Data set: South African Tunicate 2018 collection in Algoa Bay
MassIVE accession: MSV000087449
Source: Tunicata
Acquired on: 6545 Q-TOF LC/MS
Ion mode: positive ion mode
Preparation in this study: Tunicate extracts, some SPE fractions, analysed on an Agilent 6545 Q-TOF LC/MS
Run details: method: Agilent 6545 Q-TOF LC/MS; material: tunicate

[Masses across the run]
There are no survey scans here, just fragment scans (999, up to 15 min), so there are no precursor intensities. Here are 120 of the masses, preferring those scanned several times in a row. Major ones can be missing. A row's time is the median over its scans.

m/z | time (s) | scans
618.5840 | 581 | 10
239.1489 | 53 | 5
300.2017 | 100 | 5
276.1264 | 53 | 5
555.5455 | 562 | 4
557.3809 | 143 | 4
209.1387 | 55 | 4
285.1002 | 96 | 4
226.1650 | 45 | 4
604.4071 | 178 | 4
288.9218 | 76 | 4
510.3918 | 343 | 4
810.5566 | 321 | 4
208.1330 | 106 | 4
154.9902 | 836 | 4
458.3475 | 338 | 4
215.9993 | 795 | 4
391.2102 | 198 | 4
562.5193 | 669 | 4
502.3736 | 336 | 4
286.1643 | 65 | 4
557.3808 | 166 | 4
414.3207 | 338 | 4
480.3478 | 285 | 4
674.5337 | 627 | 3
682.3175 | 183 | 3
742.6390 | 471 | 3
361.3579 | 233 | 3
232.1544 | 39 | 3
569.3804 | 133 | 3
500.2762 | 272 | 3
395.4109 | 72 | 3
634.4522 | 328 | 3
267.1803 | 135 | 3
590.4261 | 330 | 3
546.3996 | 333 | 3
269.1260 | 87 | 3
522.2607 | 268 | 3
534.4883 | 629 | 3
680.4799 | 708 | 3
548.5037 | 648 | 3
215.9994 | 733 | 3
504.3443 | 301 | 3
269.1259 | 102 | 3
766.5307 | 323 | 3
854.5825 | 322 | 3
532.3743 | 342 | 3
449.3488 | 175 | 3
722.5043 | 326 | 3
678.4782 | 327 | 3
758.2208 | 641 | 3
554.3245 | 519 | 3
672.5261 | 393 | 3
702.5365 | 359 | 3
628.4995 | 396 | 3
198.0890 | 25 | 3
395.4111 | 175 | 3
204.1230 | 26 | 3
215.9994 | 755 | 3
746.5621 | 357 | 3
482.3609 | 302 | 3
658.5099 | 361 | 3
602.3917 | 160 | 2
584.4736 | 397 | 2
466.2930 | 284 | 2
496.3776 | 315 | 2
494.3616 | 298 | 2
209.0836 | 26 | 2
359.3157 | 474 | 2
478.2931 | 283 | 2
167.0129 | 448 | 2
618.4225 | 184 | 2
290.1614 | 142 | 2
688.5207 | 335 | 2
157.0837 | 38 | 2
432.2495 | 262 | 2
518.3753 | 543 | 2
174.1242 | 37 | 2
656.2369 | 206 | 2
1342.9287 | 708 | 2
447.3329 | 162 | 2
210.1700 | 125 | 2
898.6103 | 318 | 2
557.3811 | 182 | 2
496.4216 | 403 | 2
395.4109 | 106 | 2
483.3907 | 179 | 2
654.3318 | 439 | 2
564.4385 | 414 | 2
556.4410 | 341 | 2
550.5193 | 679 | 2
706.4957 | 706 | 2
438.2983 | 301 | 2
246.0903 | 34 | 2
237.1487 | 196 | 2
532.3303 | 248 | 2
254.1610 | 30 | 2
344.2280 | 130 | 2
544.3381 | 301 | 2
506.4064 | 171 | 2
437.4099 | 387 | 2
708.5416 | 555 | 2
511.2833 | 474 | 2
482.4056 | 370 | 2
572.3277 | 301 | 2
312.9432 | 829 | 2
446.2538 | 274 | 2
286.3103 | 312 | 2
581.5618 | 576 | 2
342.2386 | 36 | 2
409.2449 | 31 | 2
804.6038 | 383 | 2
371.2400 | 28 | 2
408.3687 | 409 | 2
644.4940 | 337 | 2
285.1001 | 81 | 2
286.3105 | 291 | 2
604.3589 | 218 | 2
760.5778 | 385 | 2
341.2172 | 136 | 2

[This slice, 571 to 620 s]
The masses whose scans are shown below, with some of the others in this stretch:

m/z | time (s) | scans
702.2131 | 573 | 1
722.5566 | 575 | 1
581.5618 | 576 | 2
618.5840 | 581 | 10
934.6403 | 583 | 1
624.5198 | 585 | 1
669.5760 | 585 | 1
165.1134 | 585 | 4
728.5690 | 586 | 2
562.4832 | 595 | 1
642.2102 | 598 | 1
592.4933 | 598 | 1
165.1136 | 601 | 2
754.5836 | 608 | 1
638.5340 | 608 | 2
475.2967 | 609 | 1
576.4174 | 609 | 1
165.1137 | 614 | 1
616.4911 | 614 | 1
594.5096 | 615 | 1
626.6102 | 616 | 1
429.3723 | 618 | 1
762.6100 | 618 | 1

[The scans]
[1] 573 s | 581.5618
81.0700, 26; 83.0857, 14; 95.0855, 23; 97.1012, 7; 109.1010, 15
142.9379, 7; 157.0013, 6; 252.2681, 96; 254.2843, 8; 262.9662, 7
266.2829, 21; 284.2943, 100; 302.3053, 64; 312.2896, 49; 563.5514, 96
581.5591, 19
The ion is C36H73N2O3+. Confidence 0.99.
Fragment ions:
- 81.0700 = C6H9+
- 83.0857 = C6H11+
- 95.0855 = C7H11+
- 97.1012 = C7H13+
- 109.1010 = C8H13+
- 252.2681 = C17H34N+
- 254.2843 = C17H36N+
- 284.2943 = C18H38NO+
- 302.3053 = C18H40NO2+
- 312.2896 = C19H38NO2+
- 563.5514 = C36H71N2O2+
- 581.5591 = precursor

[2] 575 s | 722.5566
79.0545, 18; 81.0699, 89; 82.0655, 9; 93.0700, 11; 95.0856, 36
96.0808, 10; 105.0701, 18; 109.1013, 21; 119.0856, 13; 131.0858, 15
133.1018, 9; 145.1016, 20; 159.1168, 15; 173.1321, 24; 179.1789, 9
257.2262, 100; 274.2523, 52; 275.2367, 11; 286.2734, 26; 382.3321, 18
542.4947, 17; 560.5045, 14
Probably HexCer 36:3;O3, C42H77NO9, as [M+H-H2O]+. Confidence 0.88.
Fragment ions:
- 79.0545 = C6H7+
- 81.0699 = C6H9+
- 82.0655 = C5H8N+
- 93.0700 = C7H9+
- 95.0856 = C7H11+
- 96.0808 = C6H10N+
- 105.0701 = C8H9+
- 109.1013 = C8H13+
- 119.0856 = C9H11+
- 131.0858 = C10H11+
- 133.1018 = C10H13+
- 145.1016 = C11H13+
- 159.1168 = C12H15+
- 173.1321 = C13H17+
- 179.1789 = C13H23+
- 257.2262 = C19H29+
- 274.2523 = C19H32N+
- 275.2367 = C19H31O+
- 286.2734 = C17H36NO2+
- 382.3321 = C23H44NO3+
- 542.4947 = C36H64NO2+
- 560.5045 = C36H66NO3+

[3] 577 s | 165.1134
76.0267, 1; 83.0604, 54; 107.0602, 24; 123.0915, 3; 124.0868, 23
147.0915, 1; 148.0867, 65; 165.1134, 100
The ion is C8H13N4+. Confidence 1.00.
Fragment ions:
- 83.0604 = C4H7N2+
- 107.0602 = C6H7N2+
- 123.0915 = C7H11N2+
- 124.0868 = C6H10N3+
- 148.0867 = C8H10N3+
- 165.1134 = precursor

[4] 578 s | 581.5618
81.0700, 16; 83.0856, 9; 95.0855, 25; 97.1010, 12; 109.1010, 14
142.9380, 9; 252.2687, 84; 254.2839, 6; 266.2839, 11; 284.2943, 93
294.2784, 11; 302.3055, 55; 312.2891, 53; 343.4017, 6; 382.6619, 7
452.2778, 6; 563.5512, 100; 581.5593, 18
The ion is C36H73N2O3+. Confidence 0.99.
Fragment ions:
- 81.0700 = C6H9+
- 83.0856 = C6H11+
- 95.0855 = C7H11+
- 97.1010 = C7H13+
- 109.1010 = C8H13+
- 252.2687 = C17H34N+
- 254.2839 = C17H36N+
- 266.2839 = C18H36N+
- 284.2943 = C18H38NO+
- 294.2784 = C19H36NO+
- 302.3055 = C18H40NO2+
- 312.2891 = C19H38NO2+
- 563.5512 = C36H71N2O2+
- 581.5593 = precursor

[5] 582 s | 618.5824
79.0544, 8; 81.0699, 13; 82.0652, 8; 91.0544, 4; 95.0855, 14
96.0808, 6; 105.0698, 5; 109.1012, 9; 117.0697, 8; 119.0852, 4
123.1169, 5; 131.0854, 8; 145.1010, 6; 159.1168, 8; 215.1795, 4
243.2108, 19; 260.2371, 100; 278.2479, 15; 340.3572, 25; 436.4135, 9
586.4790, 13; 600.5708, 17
Tentatively the lipid Cer 40:3;O2 (C40H75NO3, [M+H]+). Confidence 0.67.
Fragment ions:
- 79.0544 = C6H7+
- 81.0699 = C6H9+
- 82.0652 = C5H8N+
- 91.0544 = C7H7+
- 95.0855 = C7H11+
- 96.0808 = C6H10N+
- 105.0698 = C8H9+
- 109.1012 = C8H13+
- 117.0697 = C9H9+
- 119.0852 = C9H11+
- 123.1169 = C9H15+
- 131.0854 = C10H11+
- 145.1010 = C11H13+
- 159.1168 = C12H15+
- 215.1795 = C16H23+
- 243.2108 = C18H27+
- 260.2371 = C18H30N+
- 278.2479 = C18H32NO+
- 340.3572 = C22H46NO+
- 436.4135 = C28H54NO2+
- 600.5708 = C40H74NO2+

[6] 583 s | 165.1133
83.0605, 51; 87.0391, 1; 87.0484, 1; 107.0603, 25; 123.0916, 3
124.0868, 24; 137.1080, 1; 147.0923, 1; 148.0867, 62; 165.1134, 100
The ion is C8H13N4+. Confidence 1.00.
Fragment ions:
- 83.0605 = C4H7N2+
- 107.0603 = C6H7N2+
- 123.0916 = C7H11N2+
- 124.0868 = C6H10N3+
- 148.0867 = C8H10N3+
- 165.1134 = precursor

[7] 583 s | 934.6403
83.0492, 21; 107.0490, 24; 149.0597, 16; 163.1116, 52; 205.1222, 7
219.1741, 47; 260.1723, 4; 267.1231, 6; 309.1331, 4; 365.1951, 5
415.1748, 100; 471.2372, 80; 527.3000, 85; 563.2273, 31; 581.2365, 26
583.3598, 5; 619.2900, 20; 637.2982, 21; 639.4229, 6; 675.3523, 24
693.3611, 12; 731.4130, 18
Likely CC(C)(C)c1cc(CCC(=O)OCC(CO)(COC(=O)CCc2cc(C(C)(C)C)c(O)c(C(C)(C)C)c2)COC(=O)CCc2cc(C(C)(C)C)c(O)c(C(C)(C)C)c2)cc(C(C)(C)C)c1O (C56H84O10, [M+NH4]+). Confidence 0.74.
Candidates for C56H84O10 [M+NH4]+, with the chance of each:
- CC(C)(C)c1cc(CCC(=O)OCC(CO)(COC(=O)CCc2cc(C(C)(C)C)c(O)c(C(C)(C)C)c2)COC(=O)CCc2cc(C(C)(C)C)c(O)c(C(C)(C)C)c2)cc(C(C)(C)C)c1O: 0.74
- something else: 0.26
Fragment ions:
- 83.0492 = C5H7O+
- 107.0490 = C7H7O+ hydroxybenzyl
- 149.0597 = C9H9O2+
- 163.1116 = C11H15O+
- 205.1222 = C13H17O2+
- 219.1741 = C15H23O+
- 267.1231 = C14H19O5+
- 365.1951 = C20H29O6+
- 415.1748 = C23H27O7+
- 471.2372 = C27H35O7+
- 527.3000 = C31H43O7+
- 581.2365 = C32H37O10+
- 637.2982 = C36H45O10+
- 639.4229 = C39H59O7+
- 693.3611 = C40H53O10+

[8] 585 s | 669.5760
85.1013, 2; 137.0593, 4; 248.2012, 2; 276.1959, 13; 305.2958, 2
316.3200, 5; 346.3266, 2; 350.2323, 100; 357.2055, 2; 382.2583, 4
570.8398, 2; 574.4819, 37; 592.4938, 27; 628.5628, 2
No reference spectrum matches. Candidate ion formulas, none certain: C39H77N2O6+, score 0.33.

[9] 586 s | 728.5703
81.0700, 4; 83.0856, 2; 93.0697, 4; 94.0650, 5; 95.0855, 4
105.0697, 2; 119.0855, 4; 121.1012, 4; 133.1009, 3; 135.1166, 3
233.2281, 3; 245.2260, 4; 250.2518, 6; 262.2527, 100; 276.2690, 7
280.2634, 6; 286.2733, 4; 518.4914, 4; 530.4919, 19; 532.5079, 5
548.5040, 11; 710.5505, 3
Tentatively the lipid HexCer 35:2;O3 (C41H77NO9, [M+H]+). Confidence 0.89.
Fragment ions:
- 81.0700 = C6H9+
- 94.0650 = C6H8N+
- 95.0855 = C7H11+
- 245.2260 = C18H29+
- 250.2518 = C17H32N+
- 262.2527 = C18H32N+
- 276.2690 = C19H34N+
- 280.2634 = C18H34NO+
- 286.2733 = C17H36NO2+
- 530.4919 = C35H64NO2+
- 532.5079 = C35H66NO2+
- 548.5040 = C35H66NO3+

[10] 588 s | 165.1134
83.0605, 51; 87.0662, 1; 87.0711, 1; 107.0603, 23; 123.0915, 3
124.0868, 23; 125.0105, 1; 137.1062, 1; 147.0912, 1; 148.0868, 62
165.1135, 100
The ion is C8H13N4+. Confidence 1.00.
Fragment ions:
- 83.0605 = C4H7N2+
- 107.0603 = C6H7N2+
- 123.0915 = C7H11N2+
- 124.0868 = C6H10N3+
- 148.0868 = C8H10N3+
- 165.1135 = precursor

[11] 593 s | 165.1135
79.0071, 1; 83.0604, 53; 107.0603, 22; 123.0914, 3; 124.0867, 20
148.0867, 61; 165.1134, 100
The ion is C8H13N4+. Confidence 1.00.
Fragment ions:
- 83.0604 = C4H7N2+
- 107.0603 = C6H7N2+
- 123.0914 = C7H11N2+
- 124.0867 = C6H10N3+
- 148.0867 = C8H10N3+
- 165.1134 = precursor

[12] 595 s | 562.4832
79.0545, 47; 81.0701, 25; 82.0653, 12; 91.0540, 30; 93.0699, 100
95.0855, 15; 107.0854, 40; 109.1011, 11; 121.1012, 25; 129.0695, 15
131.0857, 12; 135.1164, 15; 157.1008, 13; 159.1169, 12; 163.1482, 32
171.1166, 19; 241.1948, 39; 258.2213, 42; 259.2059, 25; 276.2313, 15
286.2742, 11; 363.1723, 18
The ion is C35H64NO4+. Confidence 0.98.
Fragment ions:
- 79.0545 = C6H7+
- 81.0701 = C6H9+
- 82.0653 = C5H8N+
- 91.0540 = C7H7+
- 93.0699 = C7H9+
- 95.0855 = C7H11+
- 107.0854 = C8H11+
- 109.1011 = C8H13+
- 121.1012 = C9H13+
- 129.0695 = C10H9+
- 131.0857 = C10H11+
- 135.1164 = C10H15+
- 157.1008 = C12H13+
- 159.1169 = C12H15+
- 163.1482 = C12H19+
- 171.1166 = C13H15+
- 241.1948 = C18H25+
- 258.2213 = C18H28N+
- 259.2059 = C18H27O+
- 276.2313 = C18H30NO+
- 286.2742 = C17H36NO2+

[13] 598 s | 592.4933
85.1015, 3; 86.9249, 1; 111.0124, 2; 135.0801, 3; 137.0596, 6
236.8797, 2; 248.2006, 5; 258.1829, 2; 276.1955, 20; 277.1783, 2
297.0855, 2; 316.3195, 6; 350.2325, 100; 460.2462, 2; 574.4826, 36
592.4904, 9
Formula only (level 4): C36H65NO5, [M+H]+.
Fragment ions:
- 137.0596 = C8H9O2+
- 248.2006 = C16H26NO+
- 276.1955 = C17H26NO2+
- 350.2325 = C20H32NO4+
- 574.4826 = C36H64NO4+
- 592.4904 = precursor

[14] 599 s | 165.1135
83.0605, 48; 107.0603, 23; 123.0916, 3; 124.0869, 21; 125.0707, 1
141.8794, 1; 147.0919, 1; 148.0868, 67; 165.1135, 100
The ion is C8H13N4+. Confidence 1.00.
Fragment ions:
- 83.0605 = C4H7N2+
- 107.0603 = C6H7N2+
- 123.0916 = C7H11N2+
- 124.0869 = C6H10N3+
- 148.0868 = C8H10N3+
- 165.1135 = precursor

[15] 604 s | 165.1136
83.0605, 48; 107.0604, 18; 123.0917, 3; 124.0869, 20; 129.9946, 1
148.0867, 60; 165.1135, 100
The ion is C8H13N4+. Confidence 1.00.
Fragment ions:
- 83.0605 = C4H7N2+
- 107.0604 = C6H7N2+
- 123.0917 = C7H11N2+
- 124.0869 = C6H10N3+
- 148.0867 = C8H10N3+
- 165.1135 = precursor

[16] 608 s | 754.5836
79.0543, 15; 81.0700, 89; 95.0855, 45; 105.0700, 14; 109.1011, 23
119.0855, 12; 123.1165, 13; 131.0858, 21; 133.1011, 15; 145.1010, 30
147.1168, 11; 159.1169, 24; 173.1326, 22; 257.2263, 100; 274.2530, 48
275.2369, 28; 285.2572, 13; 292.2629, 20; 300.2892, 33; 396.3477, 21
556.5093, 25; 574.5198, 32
Probably HexCer 37:3;O3, C43H79NO9, as [M+H]+. Confidence 0.79.
Fragment ions:
- 79.0543 = C6H7+
- 81.0700 = C6H9+
- 95.0855 = C7H11+
- 105.0700 = C8H9+
- 109.1011 = C8H13+
- 119.0855 = C9H11+
- 123.1165 = C9H15+
- 131.0858 = C10H11+
- 133.1011 = C10H13+
- 145.1010 = C11H13+
- 147.1168 = C11H15+
- 159.1169 = C12H15+
- 173.1326 = C13H17+
- 257.2263 = C19H29+
- 274.2530 = C19H32N+
- 275.2369 = C19H31O+
- 285.2572 = C21H33+
- 292.2629 = C19H34NO+
- 300.2892 = C18H38NO2+
- 396.3477 = C24H46NO3+
- 556.5093 = C37H66NO2+
- 574.5198 = C37H68NO3+

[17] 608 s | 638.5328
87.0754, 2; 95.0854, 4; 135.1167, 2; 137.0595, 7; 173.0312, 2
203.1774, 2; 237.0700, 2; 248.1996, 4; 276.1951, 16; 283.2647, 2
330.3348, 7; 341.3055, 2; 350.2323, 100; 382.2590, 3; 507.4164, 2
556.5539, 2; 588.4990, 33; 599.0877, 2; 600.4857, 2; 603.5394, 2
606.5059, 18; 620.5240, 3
Ion formula probably C38H72NO6+. Confidence 0.83.
Fragment ions:
- 137.0595 = C8H9O2+
- 276.1951 = C17H26NO2+
- 350.2323 = C20H32NO4+
- 588.4990 = C37H66NO4+

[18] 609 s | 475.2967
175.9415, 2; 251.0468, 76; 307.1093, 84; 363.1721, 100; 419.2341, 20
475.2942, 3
[M+H]+ of C28H43O4P; best candidate, uncertain: bis(2,4-ditert-butylphenyl) hydrogen phosphate, CC(C)(C)c1ccc(OP(=O)(O)Oc2ccc(C(C)(C)C)cc2C(C)(C)C)c(C(C)(C)C)c1. Confidence 0.59.
Candidates for C28H43O4P [M+H]+, with the chance of each:
- bis(2,4-ditert-butylphenyl) hydrogen phosphate, CC(C)(C)c1ccc(OP(=O)(O)Oc2ccc(C(C)(C)C)cc2C(C)(C)C)c(C(C)(C)C)c1: 0.59
- something else: 0.41
Fragment ions:
- 251.0468 = C12H12O4P+
- 307.1093 = C16H20O4P+
- 363.1721 = C20H28O4P+
- 419.2341 = C24H36O4P+
- 475.2942 = precursor

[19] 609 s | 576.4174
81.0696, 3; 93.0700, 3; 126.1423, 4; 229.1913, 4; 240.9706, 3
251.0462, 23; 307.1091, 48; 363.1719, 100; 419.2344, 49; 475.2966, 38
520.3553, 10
The ion is best explained as C34H59NO4P+.
Fragment ions:
- 251.0462 = C12H12O4P+
- 307.1091 = C16H20O4P+
- 363.1719 = C20H28O4P+
- 419.2344 = C24H36O4P+
- 475.2966 = C28H44O4P+
- 520.3553 = C30H51NO4P+

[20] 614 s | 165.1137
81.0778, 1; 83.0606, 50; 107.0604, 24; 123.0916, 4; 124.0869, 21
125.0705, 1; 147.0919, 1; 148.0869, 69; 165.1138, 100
The ion is C8H13N4+. Confidence 1.00.
Fragment ions:
- 83.0606 = C4H7N2+
- 107.0604 = C6H7N2+
- 123.0916 = C7H11N2+
- 124.0869 = C6H10N3+
- 148.0869 = C8H10N3+
- 165.1138 = precursor

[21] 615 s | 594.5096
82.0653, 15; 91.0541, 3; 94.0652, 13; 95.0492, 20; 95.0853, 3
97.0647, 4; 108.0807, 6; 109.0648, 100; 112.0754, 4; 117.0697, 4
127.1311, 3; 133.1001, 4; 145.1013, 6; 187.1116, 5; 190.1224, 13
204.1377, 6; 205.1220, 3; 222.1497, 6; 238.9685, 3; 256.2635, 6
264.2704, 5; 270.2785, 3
Ion formula probably C36H68NO5+. Confidence 0.70.
Fragment ions:
- 82.0653 = C5H8N+
- 94.0652 = C6H8N+
- 95.0492 = C6H7O+
- 97.0647 = C6H9O+
- 108.0807 = C7H10N+
- 109.0648 = C7H9O+
- 112.0754 = C6H10NO+
- 145.1013 = C11H13+
- 187.1116 = C13H15O+
- 190.1224 = C12H16NO+
- 204.1377 = C13H18NO+
- 222.1497 = C13H20NO2+
- 256.2635 = C16H34NO+

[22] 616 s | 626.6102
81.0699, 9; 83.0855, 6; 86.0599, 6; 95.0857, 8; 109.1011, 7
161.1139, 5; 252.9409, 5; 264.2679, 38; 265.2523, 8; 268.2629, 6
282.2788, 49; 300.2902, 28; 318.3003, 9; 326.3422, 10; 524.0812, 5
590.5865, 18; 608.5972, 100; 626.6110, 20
Tentatively the lipid Cer 39:0;O3 (C39H79NO4, [M+H]+). Confidence 0.60.
Fragment ions:
- 81.0699 = C6H9+
- 83.0855 = C6H11+
- 86.0599 = C4H8NO+
- 95.0857 = C7H11+
- 109.1011 = C8H13+
- 264.2679 = C18H34N+
- 265.2523 = C18H33O+
- 268.2629 = C17H34NO+
- 282.2788 = C18H36NO+
- 300.2902 = C18H38NO2+
- 318.3003 = C18H40NO3+
- 326.3422 = C21H44NO+
- 590.5865 = C39H76NO2+
- 608.5972 = C39H78NO3+
- 626.6110 = precursor

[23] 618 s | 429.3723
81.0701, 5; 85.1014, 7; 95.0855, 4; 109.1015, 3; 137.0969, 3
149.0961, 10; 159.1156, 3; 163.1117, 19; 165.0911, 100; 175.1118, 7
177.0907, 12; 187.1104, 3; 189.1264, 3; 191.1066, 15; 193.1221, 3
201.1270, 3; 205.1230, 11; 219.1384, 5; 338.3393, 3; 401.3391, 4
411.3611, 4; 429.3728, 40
The ion is C29H49O2+. Confidence 0.96. Likely class: Prenol lipids.
Fragment ions:
- 81.0701 = C6H9+
- 85.1014 = C6H13+
- 95.0855 = C7H11+
- 149.0961 = C10H13O+
- 163.1117 = C11H15O+
- 165.0911 = C10H13O2+
- 175.1118 = C12H15O+
- 177.0907 = C11H13O2+
- 191.1066 = C12H15O2+
- 205.1230 = C13H17O2+
- 219.1384 = C14H19O2+
- 429.3728 = precursor

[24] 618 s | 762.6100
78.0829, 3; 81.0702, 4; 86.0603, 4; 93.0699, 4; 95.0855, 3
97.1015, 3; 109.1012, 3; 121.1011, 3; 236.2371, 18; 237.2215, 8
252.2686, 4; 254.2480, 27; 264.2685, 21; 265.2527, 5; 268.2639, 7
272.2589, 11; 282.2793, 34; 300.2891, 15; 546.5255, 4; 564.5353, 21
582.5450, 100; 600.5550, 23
C42H84NO10+; most likely C42H83NO10 as [M+H]+. No structure assigned. Confidence 0.98.
Fragment ions:
- 86.0603 = C4H8NO+
- 93.0699 = C7H9+
- 236.2371 = C16H30N+
- 237.2215 = C16H29O+
- 254.2480 = C16H32NO+
- 264.2685 = C18H34N+
- 265.2527 = C18H33O+
- 268.2639 = C17H34NO+
- 272.2589 = C16H34NO2+
- 282.2793 = C18H36NO+
- 300.2891 = C18H38NO2+
- 564.5353 = C36H70NO3+
- 582.5450 = C36H72NO4+
- 600.5550 = C36H74NO5+

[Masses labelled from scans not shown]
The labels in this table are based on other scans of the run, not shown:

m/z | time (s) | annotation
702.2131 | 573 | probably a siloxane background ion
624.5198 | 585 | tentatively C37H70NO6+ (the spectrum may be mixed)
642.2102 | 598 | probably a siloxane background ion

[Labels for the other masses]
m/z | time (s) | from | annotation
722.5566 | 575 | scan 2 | likely HexCer 36:3;O3, C42H77NO9 [M+H-H2O]+
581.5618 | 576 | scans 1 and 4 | C36H73N2O3+
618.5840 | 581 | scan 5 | tentatively Cer 40:3;O2, C40H75NO3 [M+H]+
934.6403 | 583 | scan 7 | likely CC(C)(C)c1cc(CCC(=O)OCC(CO)(COC(=O)CCc2cc(C(C)(C)C)c(O)c(C(C)(C)C)c2)COC(=O)CCc2cc(C(C)(C)C)c(O)c(C(C)(C)C)c2)cc(C(C)(C)C)c1O, C56H84O10 [M+NH4]+, usually a lab contaminant
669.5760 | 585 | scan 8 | no label
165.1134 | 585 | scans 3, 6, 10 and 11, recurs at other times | C8H13N4+ (perhaps background, or a peak's tail)
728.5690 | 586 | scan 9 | tentatively HexCer 35:2;O3, C41H77NO9 [M+H]+
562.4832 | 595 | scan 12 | C35H64NO4+
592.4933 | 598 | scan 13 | probably C36H65NO5 [M+H]+
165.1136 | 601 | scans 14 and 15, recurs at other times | C8H13N4+ (perhaps background, or a peak's tail)
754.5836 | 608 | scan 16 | likely HexCer 37:3;O3, C43H79NO9 [M+H]+
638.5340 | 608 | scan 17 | tentatively C38H72NO6+
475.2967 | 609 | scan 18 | tentatively bis(2,4-ditert-butylphenyl) hydrogen phosphate, C28H43O4P [M+H]+, usually a lab contaminant
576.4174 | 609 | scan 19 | C34H59NO4P+
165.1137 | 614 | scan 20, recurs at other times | C8H13N4+ (perhaps background, or a peak's tail)
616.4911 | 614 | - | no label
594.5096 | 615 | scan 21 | tentatively C36H68NO5+
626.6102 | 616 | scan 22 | tentatively Cer 39:0;O3, C39H79NO4 [M+H]+
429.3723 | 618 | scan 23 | C29H49O2+
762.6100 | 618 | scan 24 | probably C42H83NO10 [M+H]+